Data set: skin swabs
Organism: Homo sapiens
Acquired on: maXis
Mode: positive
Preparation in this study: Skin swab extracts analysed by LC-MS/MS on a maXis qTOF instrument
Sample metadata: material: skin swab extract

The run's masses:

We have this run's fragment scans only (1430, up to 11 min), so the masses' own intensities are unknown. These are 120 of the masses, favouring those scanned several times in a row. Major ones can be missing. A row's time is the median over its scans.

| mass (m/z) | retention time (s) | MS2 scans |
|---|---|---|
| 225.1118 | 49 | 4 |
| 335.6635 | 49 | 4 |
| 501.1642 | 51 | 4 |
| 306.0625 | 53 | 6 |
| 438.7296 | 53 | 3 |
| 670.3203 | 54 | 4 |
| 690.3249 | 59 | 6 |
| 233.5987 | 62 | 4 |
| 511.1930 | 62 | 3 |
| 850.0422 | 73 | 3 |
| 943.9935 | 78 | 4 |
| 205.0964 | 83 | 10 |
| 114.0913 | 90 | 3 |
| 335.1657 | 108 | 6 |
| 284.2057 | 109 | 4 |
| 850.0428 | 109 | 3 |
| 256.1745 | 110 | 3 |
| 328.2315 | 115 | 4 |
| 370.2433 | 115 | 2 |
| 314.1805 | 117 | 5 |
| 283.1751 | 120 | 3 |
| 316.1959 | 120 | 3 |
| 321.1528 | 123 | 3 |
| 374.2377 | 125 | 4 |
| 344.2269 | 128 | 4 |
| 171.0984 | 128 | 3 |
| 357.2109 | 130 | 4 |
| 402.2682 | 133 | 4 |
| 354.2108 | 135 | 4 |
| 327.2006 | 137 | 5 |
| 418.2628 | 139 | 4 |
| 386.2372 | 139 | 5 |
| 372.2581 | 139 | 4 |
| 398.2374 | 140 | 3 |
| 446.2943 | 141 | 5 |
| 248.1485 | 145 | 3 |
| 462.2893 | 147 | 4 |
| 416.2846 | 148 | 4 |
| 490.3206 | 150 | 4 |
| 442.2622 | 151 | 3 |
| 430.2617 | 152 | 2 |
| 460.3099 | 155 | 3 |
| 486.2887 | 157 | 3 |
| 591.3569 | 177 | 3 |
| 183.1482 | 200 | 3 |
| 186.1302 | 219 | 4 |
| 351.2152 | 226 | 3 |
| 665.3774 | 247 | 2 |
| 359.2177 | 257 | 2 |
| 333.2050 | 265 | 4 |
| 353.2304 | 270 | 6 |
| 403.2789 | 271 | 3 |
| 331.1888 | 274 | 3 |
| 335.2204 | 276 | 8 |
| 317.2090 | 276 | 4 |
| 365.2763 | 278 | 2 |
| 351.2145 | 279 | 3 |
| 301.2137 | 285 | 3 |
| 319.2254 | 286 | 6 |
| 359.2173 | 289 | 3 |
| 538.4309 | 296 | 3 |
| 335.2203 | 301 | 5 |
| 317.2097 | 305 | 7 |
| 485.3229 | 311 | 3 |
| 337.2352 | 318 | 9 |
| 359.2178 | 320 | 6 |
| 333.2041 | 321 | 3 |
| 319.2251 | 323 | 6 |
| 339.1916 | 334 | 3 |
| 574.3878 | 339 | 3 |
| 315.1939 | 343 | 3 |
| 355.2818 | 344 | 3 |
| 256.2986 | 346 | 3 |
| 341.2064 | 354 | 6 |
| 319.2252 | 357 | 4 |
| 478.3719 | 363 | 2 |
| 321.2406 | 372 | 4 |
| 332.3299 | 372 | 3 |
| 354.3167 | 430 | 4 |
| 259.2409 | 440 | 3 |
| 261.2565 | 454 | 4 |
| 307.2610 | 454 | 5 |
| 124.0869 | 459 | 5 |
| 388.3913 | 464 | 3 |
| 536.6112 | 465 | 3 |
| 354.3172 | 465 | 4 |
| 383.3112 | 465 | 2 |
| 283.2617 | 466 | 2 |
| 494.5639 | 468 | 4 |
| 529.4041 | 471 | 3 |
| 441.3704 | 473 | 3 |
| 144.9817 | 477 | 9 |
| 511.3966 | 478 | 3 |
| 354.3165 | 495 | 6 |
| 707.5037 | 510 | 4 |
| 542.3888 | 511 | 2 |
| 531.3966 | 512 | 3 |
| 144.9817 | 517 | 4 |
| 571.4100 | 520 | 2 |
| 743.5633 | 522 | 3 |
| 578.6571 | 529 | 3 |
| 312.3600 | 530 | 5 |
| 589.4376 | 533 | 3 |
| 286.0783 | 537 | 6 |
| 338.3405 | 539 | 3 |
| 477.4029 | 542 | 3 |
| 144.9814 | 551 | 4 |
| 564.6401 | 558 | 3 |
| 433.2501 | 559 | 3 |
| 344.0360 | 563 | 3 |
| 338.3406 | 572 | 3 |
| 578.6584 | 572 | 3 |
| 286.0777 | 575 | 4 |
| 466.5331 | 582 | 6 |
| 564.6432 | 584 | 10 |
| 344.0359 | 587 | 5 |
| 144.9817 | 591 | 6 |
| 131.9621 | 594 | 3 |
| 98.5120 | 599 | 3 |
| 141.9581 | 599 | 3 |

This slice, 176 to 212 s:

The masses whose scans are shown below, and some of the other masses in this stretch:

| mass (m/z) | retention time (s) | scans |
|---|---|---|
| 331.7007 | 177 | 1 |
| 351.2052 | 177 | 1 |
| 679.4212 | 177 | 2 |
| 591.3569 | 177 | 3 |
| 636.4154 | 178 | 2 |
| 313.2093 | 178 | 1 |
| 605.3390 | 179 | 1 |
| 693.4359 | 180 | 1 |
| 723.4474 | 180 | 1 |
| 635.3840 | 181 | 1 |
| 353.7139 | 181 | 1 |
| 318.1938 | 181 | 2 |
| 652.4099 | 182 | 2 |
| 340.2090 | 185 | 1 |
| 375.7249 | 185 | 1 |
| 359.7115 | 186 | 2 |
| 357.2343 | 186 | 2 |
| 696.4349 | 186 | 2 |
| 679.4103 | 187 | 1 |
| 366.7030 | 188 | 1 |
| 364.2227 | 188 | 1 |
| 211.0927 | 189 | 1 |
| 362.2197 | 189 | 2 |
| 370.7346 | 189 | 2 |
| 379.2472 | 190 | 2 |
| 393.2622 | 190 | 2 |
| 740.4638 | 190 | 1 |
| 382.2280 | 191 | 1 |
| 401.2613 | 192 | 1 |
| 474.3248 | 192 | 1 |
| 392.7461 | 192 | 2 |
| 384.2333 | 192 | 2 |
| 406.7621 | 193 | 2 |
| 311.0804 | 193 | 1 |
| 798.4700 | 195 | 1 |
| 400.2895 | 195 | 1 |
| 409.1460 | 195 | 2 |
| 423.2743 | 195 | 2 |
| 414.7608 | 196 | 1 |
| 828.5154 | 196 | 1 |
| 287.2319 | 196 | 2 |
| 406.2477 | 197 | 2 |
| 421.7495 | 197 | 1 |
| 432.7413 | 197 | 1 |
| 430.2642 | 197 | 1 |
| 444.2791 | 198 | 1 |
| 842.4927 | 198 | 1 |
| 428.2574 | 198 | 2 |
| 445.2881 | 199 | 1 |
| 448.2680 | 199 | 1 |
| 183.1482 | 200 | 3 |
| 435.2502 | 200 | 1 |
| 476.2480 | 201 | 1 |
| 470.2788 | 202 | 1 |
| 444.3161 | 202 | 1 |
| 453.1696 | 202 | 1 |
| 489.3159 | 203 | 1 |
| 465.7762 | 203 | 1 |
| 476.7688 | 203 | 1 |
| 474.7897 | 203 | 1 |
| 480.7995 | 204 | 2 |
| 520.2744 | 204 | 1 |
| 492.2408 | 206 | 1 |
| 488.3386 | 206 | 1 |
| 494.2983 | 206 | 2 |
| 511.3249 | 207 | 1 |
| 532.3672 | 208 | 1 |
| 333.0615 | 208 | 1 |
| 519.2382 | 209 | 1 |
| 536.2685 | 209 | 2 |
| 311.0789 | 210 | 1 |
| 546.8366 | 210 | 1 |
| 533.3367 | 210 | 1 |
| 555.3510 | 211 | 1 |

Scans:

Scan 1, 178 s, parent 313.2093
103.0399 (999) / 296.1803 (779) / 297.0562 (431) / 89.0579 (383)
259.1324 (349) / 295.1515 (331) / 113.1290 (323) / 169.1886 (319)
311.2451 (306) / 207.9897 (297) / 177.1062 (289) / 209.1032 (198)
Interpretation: Precursor loses NH3 to 296.1803. Small ions: 89.0579 C4H9O2+.

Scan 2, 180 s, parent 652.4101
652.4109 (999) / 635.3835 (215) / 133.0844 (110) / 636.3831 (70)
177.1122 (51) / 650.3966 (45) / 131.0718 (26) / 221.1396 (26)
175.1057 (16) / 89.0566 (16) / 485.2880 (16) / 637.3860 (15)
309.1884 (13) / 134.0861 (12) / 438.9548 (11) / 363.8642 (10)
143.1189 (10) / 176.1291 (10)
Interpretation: Ion formula C28H62NO15+; adduct and structure open. Likely class: Organooxygen compounds.
Peak formulas, by exact mass:
- 131.0718 = C6H11O3+
- 133.0844 = C6H13O3+
- 176.1291 = C8H18NO3+
- 177.1122 = C8H17O4+
- 221.1396 = C10H21O5+
- 309.1884 = C14H29O7+
- 635.3835 = C28H59O15+ (NH3 lost)
- 636.3831 = C27H58NO15+ (CH4 lost)
- 652.4109 = precursor

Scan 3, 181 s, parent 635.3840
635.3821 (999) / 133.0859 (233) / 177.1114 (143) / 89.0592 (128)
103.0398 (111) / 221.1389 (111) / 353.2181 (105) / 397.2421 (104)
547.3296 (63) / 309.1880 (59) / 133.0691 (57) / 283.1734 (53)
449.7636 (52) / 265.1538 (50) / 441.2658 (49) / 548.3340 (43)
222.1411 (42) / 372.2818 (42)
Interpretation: Likely HO-PEG14-OH, OCCOCCOCCOCCOCCOCCOCCOCCOCCOCCOCCOCCOCCOCCO (C28H58O15, [M+H]+). Likely class: Organooxygen compounds.
Candidates for C28H58O15 [M+H]+, with the chance of each:
- 0.81 HO-PEG14-OH, OCCOCCOCCOCCOCCOCCOCCOCCOCCOCCOCCOCCOCCOCCO
- 0.19 not listed
Peak formulas, by exact mass:
- 89.0592 = C4H9O2+
- 103.0398 = C4H7O3+
- 133.0859 = C6H13O3+
- 177.1114 = C8H17O4+
- 221.1389 = C10H21O5+
- 283.1734 = C12H27O7+
- 353.2181 = C16H33O8+
- 397.2421 = C18H37O9+
- 441.2658 = C20H41O10+
- 547.3296 = C24H51O13+ (C4H8O2 lost)
- 635.3821 = precursor

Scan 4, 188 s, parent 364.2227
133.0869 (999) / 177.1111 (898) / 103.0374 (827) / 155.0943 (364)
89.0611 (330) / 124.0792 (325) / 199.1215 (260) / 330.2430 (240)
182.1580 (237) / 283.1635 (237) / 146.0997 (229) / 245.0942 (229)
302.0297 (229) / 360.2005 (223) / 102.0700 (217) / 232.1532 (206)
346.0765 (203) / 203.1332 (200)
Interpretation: Small ions: 103.0374 C4H7O3+, 89.0611 C4H9O2+. Ranked ion formulas (unconfirmed): C19H30N3O4+, score 0.09.

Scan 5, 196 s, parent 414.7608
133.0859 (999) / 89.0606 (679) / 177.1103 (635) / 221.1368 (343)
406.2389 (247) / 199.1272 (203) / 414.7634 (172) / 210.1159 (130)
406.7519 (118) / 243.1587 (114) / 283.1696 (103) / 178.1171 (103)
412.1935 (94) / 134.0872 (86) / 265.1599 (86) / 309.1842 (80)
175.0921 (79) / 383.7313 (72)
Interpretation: Small ions: 89.0606 C4H9O2+.

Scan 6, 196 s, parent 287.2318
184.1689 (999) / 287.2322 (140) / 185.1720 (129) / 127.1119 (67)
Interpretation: Likely carboxymethyl-dimethyl-[3-(octanoylamino)propyl]azanium, CCCCCCCC(=O)NCCC[N+](C)(C)CC(=O)[O-] (C15H30N2O3, [M+H]+).
Candidates for C15H30N2O3 [M+H]+, with the chance of each:
- 0.81 carboxymethyl-dimethyl-[3-(octanoylamino)propyl]azanium, CCCCCCCC(=O)NCCC[N+](C)(C)CC(=O)[O-]
- 0.19 not listed
Peak formulas, by exact mass:
- 127.1119 = C8H15O+
- 184.1689 = C11H22NO+
- 287.2322 = precursor

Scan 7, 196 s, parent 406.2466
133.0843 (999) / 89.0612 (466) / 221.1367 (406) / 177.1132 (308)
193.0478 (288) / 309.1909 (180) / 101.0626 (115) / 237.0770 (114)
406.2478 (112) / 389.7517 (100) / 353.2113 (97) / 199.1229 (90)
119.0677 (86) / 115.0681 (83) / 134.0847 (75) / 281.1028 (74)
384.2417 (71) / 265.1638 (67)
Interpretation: Small ions: 89.0612 C4H9O2+.

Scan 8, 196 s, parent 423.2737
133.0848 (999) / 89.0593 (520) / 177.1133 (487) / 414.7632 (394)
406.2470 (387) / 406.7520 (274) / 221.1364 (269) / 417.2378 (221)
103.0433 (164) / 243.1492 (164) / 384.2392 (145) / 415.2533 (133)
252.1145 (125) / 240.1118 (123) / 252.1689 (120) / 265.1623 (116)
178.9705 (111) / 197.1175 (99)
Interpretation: Precursor loses NH3 to 406.2470. Small ions: 89.0593 C4H9O2+.

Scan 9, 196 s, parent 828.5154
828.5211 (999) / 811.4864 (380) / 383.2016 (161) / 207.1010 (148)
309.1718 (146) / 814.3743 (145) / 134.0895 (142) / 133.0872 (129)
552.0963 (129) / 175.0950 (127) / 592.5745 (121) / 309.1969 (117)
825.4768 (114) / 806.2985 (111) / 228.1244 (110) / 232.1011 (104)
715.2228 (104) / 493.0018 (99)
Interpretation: Tentative composition C36H78NO19+. A better scan would help confirm this.

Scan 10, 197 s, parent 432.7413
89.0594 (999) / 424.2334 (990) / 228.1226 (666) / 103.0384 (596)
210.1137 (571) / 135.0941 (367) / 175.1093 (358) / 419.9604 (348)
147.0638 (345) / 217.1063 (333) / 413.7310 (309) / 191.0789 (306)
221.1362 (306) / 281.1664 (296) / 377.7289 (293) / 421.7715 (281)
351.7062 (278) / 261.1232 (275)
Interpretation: Small ions: 103.0384 C4H7O3+, 89.0594 C4H9O2+.

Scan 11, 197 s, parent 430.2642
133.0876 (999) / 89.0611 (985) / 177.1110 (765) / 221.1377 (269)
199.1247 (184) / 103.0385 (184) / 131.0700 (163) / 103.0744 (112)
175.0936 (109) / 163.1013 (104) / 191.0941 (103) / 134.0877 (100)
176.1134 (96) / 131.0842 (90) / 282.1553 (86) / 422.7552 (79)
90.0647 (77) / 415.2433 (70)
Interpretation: Small ions: 103.0385 C4H7O3+, 89.0611 C4H9O2+.

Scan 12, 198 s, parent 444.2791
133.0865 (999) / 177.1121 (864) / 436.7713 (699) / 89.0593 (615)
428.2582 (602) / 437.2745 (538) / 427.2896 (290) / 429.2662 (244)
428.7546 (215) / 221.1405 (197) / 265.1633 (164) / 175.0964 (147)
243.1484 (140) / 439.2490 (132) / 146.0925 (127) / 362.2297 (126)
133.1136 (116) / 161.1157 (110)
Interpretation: Tentative composition C19H42NO10+.
Peak formulas, by exact mass:
- 89.0593 = C4H9O2+
- 133.0865 = C6H13O3+
- 161.1157 = C8H17O3+
- 175.0964 = C8H15O4+
- 177.1121 = C8H17O4+
- 265.1633 = C12H25O6+

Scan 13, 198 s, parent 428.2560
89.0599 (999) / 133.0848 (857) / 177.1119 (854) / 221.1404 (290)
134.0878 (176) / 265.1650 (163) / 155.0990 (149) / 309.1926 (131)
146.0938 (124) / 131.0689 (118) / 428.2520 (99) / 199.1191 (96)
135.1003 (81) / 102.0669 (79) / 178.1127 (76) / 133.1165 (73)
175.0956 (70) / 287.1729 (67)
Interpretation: Small ions: 135.1003 C6H15O3+, 89.0599 C4H9O2+. Ranked ion formulas (unconfirmed): C22H39NO5P+, score 0.41.

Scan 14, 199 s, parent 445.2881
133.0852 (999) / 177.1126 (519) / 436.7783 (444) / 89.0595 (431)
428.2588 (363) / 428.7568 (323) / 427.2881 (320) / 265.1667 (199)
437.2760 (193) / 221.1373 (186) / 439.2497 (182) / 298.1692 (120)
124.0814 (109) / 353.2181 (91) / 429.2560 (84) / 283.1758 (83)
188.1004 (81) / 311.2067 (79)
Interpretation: Precursor loses NH3 to 428.2588. Small ions: 89.0595 C4H9O2+.

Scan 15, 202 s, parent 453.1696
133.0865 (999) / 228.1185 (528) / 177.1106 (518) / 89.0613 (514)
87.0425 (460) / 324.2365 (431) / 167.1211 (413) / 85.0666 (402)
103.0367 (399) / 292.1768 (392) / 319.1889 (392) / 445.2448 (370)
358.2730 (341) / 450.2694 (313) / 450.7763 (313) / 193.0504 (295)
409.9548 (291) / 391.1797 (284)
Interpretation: Tentative composition C20H30NaO10+. This ion alone may not settle the call.

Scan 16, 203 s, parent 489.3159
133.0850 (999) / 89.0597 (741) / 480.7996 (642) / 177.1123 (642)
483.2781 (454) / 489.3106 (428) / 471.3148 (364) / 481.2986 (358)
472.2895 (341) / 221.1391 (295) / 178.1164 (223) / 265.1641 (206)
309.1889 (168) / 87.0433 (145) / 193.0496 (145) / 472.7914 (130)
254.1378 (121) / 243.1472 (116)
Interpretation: Precursor loses NH3 to 472.2895. Small ions: 89.0597 C4H9O2+, 87.0433 C4H7O2+.

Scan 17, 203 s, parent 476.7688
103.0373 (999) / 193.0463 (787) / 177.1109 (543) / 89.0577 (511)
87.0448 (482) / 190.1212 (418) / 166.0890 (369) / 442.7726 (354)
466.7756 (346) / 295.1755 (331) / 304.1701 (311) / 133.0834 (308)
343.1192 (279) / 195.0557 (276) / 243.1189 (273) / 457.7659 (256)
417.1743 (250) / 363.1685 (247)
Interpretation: Small ions: 103.0373 C4H7O3+, 89.0577 C4H9O2+, 87.0448 C4H7O2+.

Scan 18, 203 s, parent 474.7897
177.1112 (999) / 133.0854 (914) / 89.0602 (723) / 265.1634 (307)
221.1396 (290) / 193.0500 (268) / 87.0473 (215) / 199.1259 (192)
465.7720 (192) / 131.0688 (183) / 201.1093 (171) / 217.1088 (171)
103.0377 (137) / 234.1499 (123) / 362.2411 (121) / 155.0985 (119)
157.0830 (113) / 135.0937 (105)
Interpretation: Small ions: 103.0377 C4H7O3+, 89.0602 C4H9O2+.

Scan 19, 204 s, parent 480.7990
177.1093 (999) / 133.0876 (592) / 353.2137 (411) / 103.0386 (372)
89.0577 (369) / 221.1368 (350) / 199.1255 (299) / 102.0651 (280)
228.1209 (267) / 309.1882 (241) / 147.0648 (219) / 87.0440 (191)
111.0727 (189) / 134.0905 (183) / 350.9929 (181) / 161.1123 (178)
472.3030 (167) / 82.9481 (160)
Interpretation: Small ions: 103.0386 C4H7O3+, 89.0577 C4H9O2+, 87.0440 C4H7O2+.

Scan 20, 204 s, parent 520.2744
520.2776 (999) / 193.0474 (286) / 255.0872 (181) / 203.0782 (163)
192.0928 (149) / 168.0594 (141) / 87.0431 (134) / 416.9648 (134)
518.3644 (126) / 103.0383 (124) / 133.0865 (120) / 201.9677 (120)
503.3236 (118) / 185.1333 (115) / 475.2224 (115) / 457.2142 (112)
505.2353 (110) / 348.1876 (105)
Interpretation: Small ions: 103.0383 C4H7O3+, 87.0431 C4H7O2+.

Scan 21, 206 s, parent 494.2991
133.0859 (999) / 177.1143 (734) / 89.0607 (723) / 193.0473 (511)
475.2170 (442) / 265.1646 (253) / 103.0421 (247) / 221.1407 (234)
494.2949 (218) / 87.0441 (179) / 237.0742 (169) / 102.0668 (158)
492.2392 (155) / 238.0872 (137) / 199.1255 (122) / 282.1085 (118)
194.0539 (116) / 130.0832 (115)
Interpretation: Small ions: 89.0607 C4H9O2+, 87.0441 C4H7O2+.

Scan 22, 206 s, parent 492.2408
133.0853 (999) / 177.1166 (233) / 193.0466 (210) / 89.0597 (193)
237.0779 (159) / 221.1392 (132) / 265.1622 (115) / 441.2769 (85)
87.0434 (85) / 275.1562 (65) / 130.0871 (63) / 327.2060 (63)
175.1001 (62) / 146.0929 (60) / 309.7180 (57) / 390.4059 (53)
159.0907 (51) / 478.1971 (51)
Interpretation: Ion formula C22H38NO11+; adduct and structure open. Likely class: Benzene and substituted derivatives. A better scan would help confirm this.
Peak formulas, by exact mass:
- 87.0434 = C4H7O2+
- 89.0597 = C4H9O2+
- 133.0853 = C6H13O3+
- 221.1392 = C10H21O5+
- 265.1622 = C12H25O6+

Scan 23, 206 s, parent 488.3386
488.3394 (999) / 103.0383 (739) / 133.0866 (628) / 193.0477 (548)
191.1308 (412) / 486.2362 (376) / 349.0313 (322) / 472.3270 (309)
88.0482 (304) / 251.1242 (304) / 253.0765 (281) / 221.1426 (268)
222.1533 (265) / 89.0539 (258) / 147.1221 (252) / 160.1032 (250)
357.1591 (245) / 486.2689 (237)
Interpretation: Small ions: 103.0383 C4H7O3+.

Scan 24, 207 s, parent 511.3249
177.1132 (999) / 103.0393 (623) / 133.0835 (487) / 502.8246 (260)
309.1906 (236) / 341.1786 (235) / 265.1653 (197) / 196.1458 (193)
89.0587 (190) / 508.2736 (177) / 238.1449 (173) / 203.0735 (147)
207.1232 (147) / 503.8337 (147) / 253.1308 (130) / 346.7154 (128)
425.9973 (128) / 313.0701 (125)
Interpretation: Tentative composition C28H47O8+.

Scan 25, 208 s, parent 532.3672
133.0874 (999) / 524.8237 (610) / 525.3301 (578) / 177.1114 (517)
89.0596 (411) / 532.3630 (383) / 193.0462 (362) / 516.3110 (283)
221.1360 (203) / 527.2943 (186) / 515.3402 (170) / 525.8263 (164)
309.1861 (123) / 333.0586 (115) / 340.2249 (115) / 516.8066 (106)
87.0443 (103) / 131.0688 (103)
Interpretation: Tentative composition C24H54NO11+. A better scan would help confirm this.

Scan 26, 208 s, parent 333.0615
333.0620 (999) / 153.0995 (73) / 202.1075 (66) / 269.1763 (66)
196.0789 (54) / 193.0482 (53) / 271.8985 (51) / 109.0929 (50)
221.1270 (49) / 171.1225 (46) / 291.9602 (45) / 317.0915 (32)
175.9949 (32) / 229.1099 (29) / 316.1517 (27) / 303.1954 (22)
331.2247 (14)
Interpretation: Ion formula C12H14N4NaO4S+; adduct and structure open. This ion alone may not settle the call.

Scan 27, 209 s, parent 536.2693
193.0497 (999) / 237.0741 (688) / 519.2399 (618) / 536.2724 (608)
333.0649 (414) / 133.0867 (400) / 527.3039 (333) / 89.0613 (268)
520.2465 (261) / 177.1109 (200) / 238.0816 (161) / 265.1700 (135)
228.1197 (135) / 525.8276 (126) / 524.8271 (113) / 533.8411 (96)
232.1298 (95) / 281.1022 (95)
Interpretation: Ion formula C24H42NO12+; adduct and structure open. Likely class: Benzene and substituted derivatives.
Peak formulas, by exact mass:
- 89.0613 = C4H9O2+
- 133.0867 = C6H13O3+
- 177.1109 = C8H17O4+
- 193.0497 = C10H9O4+
- 237.0741 = C12H13O5+
- 281.1022 = C14H17O6+
- 519.2399 = C24H39O12+ (NH3 lost)
- 536.2724 = precursor

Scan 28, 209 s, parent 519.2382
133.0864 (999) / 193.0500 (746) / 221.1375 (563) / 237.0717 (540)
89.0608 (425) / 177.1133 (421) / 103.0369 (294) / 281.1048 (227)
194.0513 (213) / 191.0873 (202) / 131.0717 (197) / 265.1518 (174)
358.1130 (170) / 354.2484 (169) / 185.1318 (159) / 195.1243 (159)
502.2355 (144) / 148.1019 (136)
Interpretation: Tentative composition C24H39O12+. This ion alone may not settle the call.
Peak formulas, by exact mass:
- 89.0608 = C4H9O2+
- 131.0717 = C6H11O3+
- 133.0864 = C6H13O3+
- 177.1133 = C8H17O4+
- 185.1318 = C14H17+
- 191.0873 = C15H11+
- 193.0500 = C10H9O4+
- 195.1243 = C8H19O5+
- 221.1375 = C10H21O5+
- 281.1048 = C14H17O6+

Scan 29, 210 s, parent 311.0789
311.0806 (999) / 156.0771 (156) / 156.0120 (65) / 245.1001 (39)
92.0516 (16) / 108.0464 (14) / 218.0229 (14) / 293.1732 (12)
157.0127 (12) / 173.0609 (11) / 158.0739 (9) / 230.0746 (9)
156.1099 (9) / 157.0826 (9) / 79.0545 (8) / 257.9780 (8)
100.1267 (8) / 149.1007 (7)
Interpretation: Formula C12H14N4O4S, ion [M+H]+. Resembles Sulfadimethoxine (O(C)c1cc(NS(=O)(=O)c2ccc(N)cc2)nc(OC)n1) but not peak for peak; possibly an isomer. Class: Benzenoids > Benzene and substituted derivatives.
Peak formulas, by exact mass:
- 92.0516 = C3H10NS+
- 156.0120 = C6H6NO2S+
- 156.0771 = C6H10N3O2+
- 218.0229 = C6H8N3O4S+ (C6H7N lost)
- 245.1001 = C12H13N4O2+ (H2O2S lost)
- 311.0806 = precursor

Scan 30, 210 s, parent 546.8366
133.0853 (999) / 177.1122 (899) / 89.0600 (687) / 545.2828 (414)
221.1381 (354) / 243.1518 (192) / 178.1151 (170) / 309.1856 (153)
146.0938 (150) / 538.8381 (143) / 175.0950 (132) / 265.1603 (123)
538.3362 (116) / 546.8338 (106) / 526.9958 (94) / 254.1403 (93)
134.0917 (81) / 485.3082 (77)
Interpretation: Small ions: 89.0600 C4H9O2+.

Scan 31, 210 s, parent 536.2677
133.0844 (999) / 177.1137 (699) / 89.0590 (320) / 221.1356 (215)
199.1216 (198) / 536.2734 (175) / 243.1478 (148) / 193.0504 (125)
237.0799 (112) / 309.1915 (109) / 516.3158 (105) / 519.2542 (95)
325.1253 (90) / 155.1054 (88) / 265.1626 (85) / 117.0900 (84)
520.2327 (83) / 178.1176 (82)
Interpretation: C24H42NO12+; most likely C24H38O12 as [M+NH4]+. No structure assigned. Likely class: Benzene and substituted derivatives. A better scan would help confirm this.
Candidates for C24H38O12 [M+NH4]+, with the chance of each:
- 0.39 O=C(OCCOCCOCCOCCO)c1ccc(C(=O)OCCOCCOCCOCCO)cc1
- 0.09 O=C(OCCOCCOCCOCCO)c1ccccc1C(=O)OCCOCCOCCOCCO
- 0.52 not listed
Peak formulas, by exact mass:
- 89.0590 = C4H9O2+
- 117.0900 = C6H13O2+
- 133.0844 = C6H13O3+
- 155.1054 = C9H15O2+
- 177.1137 = C8H17O4+
- 193.0504 = C10H9O4+
- 221.1356 = C10H21O5+
- 265.1626 = C12H25O6+
- 309.1915 = C14H29O7+
- 520.2327 = C23H38NO12+ (CH4 lost)
- 536.2734 = precursor

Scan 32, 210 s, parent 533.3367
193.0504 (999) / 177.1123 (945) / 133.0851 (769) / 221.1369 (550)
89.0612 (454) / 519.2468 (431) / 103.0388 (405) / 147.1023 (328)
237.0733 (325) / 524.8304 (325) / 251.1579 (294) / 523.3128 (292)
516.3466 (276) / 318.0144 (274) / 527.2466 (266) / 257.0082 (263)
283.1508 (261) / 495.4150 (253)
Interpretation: Small ions: 89.0612 C4H9O2+.

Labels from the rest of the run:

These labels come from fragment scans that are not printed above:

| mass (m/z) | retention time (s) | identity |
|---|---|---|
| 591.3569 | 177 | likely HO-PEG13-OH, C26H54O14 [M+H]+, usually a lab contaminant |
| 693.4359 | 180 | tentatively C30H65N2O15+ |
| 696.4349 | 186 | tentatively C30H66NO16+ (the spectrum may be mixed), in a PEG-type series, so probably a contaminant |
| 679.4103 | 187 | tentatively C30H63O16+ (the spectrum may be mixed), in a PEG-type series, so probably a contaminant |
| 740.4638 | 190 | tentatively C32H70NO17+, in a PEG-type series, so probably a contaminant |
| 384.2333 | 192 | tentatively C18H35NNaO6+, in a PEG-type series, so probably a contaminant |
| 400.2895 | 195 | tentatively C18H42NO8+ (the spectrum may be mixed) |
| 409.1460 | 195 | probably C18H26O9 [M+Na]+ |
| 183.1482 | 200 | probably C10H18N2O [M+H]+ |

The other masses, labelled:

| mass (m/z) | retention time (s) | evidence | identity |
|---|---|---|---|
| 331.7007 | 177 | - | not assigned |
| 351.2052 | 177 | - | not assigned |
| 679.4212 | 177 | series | likely a PEG-type polymer or detergent, in a series with steps of C2H4O |
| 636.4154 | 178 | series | likely a PEG-type polymer or detergent, in a series with steps of C2H4O |
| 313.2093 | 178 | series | likely a PEG-type polymer or detergent, in a series with steps of C2H4O |
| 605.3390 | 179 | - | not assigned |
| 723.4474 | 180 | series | likely a PEG-type polymer or detergent, in a series with steps of C2H4O |
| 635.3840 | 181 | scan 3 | likely HO-PEG14-OH, C28H58O15 [M+H]+, usually a lab contaminant |
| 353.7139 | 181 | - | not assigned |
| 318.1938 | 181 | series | likely a PEG-type polymer or detergent, in a series with steps of C2H4O |
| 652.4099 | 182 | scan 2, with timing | probably [M+NH4]+ of the molecule that gives 635.3840 (likely HO-PEG14-OH), usually a lab contaminant |
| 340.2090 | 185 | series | likely a PEG-type polymer or detergent, in a series with steps of C2H4O |
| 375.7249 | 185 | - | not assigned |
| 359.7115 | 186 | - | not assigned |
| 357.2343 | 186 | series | likely a PEG-type polymer or detergent, in a series with steps of C2H4O |
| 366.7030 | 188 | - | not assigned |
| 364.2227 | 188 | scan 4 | not assigned |
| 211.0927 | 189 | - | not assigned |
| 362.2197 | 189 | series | likely a PEG-type polymer or detergent, in a series with steps of C2H4O |
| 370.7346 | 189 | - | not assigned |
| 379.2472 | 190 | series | likely a PEG-type polymer or detergent, in a series with steps of C2H4O |
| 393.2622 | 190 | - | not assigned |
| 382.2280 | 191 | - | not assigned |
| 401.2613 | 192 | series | likely a PEG-type polymer or detergent, in a series with steps of C2H4O |
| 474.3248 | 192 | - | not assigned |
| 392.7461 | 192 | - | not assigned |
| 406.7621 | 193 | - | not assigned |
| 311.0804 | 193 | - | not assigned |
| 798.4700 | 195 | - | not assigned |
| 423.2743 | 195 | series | likely a PEG-type polymer or detergent, in a series with steps of C2H4O |
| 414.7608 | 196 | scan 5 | not assigned |
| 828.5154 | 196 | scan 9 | tentatively C36H78NO19+, in a PEG-type series, so probably a contaminant |
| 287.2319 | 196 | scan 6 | likely carboxymethyl-dimethyl-[3-(octanoylamino)propyl]azanium, C15H30N2O3 [M+H]+, usually a lab contaminant |
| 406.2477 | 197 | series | likely a PEG-type polymer or detergent, in a series with steps of C2H4O |
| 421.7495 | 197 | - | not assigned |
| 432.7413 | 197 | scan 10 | not assigned |
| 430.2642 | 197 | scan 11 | not assigned |
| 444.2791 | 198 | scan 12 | tentatively C19H42NO10+ |
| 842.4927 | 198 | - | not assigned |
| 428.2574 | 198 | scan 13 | not assigned |
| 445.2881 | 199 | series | likely a PEG-type polymer or detergent, in a series with steps of C2H4O |
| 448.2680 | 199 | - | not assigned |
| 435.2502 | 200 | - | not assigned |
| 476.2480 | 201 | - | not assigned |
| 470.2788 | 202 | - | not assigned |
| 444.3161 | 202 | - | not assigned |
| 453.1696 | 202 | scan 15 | tentatively C20H30NaO10+ |
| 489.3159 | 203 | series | likely a PEG-type polymer or detergent, in a series with steps of C2H4O |
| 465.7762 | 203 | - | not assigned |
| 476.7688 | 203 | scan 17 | not assigned |
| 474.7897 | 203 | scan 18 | not assigned |
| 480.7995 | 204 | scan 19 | not assigned |
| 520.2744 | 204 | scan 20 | not assigned |
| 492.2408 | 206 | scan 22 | probably C22H38NO11+ |
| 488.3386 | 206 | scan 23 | not assigned |
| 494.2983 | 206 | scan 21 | not assigned |
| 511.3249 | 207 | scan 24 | tentatively C28H47O8+ |
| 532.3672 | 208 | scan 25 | tentatively C24H54NO11+ |
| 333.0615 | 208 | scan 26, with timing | probably [M+Na]+ of the molecule that gives 311.0789 (tentatively Sulfadimethoxine or an isomer), often an added standard |
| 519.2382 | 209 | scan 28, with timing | probably [M+H]+ of the molecule that gives 536.2685 (C24H38O12) |
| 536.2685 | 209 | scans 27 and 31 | probably C24H38O12 [M+NH4]+ |
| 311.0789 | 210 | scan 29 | tentatively Sulfadimethoxine or an isomer, C12H14N4O4S [M+H]+, often an added standard |
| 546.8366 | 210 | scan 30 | not assigned |
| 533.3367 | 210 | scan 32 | not assigned |
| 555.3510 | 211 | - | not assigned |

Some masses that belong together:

- At 181 s, 2 masses probably come from one molecule, likely HO-PEG14-OH (C28H58O15), usually a lab contaminant: 635.3840 [M+H]+ and 652.4099 [M+NH4]+.
- At 209 s, 2 masses probably come from one molecule, C24H38O12: 536.2685 [M+NH4]+ and 519.2382 [M+H]+.
- At 210 s, 2 masses probably come from one molecule, tentatively Sulfadimethoxine or an isomer (C12H14N4O4S), often an added standard: 311.0789 [M+H]+ and 333.0615 [M+Na]+.